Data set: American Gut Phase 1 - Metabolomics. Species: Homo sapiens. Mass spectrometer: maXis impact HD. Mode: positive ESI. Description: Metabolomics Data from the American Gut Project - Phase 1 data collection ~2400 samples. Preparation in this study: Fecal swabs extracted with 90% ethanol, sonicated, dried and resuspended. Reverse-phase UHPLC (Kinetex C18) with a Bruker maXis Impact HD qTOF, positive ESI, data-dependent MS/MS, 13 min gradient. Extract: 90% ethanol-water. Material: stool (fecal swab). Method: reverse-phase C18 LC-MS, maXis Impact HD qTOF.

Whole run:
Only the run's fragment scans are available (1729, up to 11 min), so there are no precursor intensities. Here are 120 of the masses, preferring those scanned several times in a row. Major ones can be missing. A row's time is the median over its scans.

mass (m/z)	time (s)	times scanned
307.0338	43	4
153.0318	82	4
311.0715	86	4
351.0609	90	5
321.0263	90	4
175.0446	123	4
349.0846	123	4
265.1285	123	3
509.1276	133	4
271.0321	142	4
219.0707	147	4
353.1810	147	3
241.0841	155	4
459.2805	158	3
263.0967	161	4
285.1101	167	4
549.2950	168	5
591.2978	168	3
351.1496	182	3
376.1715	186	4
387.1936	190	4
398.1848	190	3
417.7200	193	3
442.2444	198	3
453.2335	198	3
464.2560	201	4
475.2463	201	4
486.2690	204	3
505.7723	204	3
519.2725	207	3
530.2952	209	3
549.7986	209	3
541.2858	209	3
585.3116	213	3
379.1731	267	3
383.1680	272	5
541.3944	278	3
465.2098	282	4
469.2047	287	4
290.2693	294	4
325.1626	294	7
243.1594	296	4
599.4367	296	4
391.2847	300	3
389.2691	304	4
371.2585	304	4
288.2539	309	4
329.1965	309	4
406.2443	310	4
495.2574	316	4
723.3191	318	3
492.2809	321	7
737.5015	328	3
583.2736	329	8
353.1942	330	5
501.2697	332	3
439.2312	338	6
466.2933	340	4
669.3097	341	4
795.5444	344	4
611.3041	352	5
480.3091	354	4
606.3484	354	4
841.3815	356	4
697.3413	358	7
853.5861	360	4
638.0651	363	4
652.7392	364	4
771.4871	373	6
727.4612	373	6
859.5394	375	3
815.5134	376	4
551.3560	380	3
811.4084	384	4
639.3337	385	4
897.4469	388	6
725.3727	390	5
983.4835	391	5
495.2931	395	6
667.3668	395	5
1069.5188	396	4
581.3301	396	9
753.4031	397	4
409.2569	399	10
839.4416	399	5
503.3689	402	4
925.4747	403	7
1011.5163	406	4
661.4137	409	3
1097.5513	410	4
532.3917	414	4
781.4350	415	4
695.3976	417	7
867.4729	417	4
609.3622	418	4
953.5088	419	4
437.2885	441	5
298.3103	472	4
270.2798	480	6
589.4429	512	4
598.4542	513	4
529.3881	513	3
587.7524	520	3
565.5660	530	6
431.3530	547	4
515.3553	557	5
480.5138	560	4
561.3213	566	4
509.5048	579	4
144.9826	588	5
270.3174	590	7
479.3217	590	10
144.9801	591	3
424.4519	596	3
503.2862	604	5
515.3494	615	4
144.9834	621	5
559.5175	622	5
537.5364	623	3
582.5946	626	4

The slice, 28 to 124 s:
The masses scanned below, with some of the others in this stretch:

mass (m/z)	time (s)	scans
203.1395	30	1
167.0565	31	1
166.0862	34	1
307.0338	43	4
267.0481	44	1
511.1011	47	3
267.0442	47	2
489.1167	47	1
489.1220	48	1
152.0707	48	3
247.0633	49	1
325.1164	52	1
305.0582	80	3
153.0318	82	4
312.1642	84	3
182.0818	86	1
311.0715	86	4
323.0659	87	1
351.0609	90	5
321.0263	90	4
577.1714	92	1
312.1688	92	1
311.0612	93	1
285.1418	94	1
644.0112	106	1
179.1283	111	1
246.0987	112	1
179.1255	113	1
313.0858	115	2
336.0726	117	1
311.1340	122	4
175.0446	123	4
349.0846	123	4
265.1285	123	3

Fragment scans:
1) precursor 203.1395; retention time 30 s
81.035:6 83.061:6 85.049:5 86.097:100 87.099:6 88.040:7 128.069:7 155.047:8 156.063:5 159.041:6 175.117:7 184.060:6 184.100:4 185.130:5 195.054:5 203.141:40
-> Likely formula C9H18N2O3 ([M+H]+, ion C9H19N2O3+). Estimated probability 0.91. Likely class: Carboxylic acids and derivatives. This scan alone may not settle the call.
Fragment ions: 203.141 = precursor; 128.069 = C6H10NO2+; 88.040 = C3H6NO2+; 86.097 = C5H12N+; 83.061 = C4H7N2+

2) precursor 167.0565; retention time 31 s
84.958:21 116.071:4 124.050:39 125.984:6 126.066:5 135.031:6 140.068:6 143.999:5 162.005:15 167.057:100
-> Ion formula probably C6H7N4O2+. This scan alone may not settle the call.

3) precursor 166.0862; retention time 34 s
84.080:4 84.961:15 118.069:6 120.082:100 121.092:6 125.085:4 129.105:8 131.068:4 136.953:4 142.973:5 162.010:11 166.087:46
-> Ion formula C9H12NO2+; adduct and structure open. This scan alone may not settle the call.

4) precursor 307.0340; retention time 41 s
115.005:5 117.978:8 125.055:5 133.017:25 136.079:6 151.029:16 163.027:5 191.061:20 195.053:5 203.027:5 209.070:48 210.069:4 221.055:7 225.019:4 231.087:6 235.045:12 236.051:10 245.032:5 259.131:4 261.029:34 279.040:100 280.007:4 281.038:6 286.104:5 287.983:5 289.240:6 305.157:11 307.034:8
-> Precursor loses CO to 279.040, CH2O2 to 261.029.

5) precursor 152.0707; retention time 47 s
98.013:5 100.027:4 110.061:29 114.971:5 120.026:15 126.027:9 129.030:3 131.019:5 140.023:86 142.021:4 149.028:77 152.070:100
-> Ion formula C8H10NO2+; adduct and structure open. Much of the strong signal is not assigned to this ion.

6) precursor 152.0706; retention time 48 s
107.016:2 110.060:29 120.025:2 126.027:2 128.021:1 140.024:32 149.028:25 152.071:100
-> Ion formula C8H10NO2+; adduct and structure open.

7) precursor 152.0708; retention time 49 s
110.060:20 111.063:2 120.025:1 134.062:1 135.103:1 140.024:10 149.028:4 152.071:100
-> Tentatively Acetaminophen, CC(=O)Nc1ccc(O)cc1 (C8H9NO2, [M+H]+). Estimated probability 0.50.
Fragment ions: 152.071 = precursor; 110.060 = C6H8NO+
Possible structures for C8H9NO2 [M+H]+ (probability): Acetaminophen, CC(=O)Nc1ccc(O)cc1 (0.50); other (0.50)

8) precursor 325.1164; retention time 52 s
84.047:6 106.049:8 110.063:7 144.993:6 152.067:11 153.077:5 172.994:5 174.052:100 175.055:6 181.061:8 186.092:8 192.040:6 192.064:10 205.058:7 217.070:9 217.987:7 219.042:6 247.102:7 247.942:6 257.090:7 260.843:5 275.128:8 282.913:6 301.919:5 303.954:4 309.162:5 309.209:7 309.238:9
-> Comes out with scan 7, and the two masses fit one molecule, C8H9NO2, as [M+H]+ there and [2M+Na]+ here. So this ion is probably C16H18N2NaO4+.
Fragment ions: 257.090 = C12H14N2NaO3+; 205.058 = C8H10N2NaO3+; 192.064 = C10H10NO3+; 174.052 = C8H9NNaO2+

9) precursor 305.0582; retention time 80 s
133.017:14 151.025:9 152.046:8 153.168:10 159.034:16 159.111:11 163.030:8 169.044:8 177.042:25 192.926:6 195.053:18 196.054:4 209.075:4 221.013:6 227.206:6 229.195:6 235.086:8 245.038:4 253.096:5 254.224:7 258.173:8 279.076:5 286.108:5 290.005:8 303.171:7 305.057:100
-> Formula candidates: C14H13N2O4S+ 0.08.

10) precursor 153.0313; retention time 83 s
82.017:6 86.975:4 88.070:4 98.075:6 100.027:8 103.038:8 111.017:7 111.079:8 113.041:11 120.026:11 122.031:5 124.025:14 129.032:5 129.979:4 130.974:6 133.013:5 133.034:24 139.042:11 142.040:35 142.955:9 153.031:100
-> Ion formula probably C9H6NaO+. This ion alone may not settle the call. Much of the strong signal is not assigned to this ion.

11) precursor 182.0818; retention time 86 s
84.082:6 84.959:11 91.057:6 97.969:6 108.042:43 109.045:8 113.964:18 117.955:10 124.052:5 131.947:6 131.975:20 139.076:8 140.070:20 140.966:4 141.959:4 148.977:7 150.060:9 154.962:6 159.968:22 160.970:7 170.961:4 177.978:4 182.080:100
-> Ion formula probably C9H12NO3+. This scan alone may not settle the call.

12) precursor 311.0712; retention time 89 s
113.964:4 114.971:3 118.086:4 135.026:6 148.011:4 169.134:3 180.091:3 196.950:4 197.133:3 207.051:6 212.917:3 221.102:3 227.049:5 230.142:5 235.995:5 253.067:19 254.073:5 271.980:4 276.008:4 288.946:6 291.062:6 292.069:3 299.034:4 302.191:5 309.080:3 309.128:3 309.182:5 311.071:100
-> No annotation.

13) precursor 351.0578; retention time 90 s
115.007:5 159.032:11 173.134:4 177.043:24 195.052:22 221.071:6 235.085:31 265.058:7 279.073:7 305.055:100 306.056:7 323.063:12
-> Ion formula probably C16H12N2NaO6+. This ion alone may not settle the call.

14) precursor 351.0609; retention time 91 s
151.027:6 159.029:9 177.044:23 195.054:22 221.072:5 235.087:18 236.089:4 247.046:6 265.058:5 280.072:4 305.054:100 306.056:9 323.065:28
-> Precursor loses CO to 323.065, CH2O2 to 305.054.

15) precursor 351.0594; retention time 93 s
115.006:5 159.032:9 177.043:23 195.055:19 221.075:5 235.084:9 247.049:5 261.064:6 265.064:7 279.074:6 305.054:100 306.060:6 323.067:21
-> Ion formula probably C16H12N2NaO6+. This ion alone may not settle the call. Estimated probability 0.60.
Fragment ions: 305.054 = C15H10N2NaO4+; 235.084 = C13H12N2NaO+; 195.055 = C12H7N2O+

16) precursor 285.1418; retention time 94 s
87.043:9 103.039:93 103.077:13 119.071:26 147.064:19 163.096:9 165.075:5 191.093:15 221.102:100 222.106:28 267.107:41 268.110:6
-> Low-mass fragments fit 119.071 C5H11O3+, 103.039 C4H7O3+, 87.043 C4H7O2+.

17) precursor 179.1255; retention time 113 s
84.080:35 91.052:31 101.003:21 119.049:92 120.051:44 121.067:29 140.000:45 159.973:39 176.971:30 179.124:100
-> Ion formula probably C11H16NO+. What was isolated is the M+1 isotope of that ion.

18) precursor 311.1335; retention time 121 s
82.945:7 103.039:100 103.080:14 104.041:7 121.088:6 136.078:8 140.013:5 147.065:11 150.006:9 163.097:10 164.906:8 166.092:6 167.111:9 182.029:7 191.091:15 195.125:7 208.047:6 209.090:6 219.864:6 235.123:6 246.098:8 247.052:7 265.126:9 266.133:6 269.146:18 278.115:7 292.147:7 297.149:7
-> Ion formula probably C12H23O9+. Estimated probability 0.81.
Fragment ions: 191.091 = C8H15O5+; 147.065 = C6H11O4+; 103.039 = C4H7O3+

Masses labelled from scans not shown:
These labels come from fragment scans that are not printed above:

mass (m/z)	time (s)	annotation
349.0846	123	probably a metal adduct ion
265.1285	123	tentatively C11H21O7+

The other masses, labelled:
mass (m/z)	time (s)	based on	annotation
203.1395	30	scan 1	probably C9H18N2O3 [M+H]+
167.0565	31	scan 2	tentatively C6H7N4O2+
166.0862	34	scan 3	probably C9H12NO2+
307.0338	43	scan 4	unlabelled
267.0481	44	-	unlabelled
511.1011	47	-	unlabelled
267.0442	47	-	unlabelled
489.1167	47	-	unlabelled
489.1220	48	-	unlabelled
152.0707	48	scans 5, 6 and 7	tentatively Acetaminophen, C8H9NO2 [M+H]+
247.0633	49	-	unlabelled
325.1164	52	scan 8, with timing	probably [2M+Na]+ of the molecule that gives 152.0707 (tentatively Acetaminophen)
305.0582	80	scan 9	unlabelled
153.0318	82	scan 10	tentatively C9H6NaO+ (the spectrum may be mixed)
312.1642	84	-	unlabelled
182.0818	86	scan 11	tentatively C9H12NO3+
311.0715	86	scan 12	unlabelled
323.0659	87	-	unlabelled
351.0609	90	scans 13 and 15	tentatively C16H12N2NaO6+
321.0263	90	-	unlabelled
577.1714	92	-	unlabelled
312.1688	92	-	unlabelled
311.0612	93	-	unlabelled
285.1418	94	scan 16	unlabelled
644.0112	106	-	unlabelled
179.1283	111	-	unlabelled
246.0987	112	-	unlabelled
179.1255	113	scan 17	perhaps an isotope peak of C11H16NO+
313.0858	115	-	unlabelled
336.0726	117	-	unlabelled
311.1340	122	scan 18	tentatively C12H23O9+
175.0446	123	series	probably an ethoxylated polymer, one of a series with steps of C2H4O

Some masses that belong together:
- At 48 s, 2 masses probably come from one molecule, tentatively Acetaminophen (C8H9NO2): 152.0707 [M+H]+ and 325.1164 [2M+Na]+.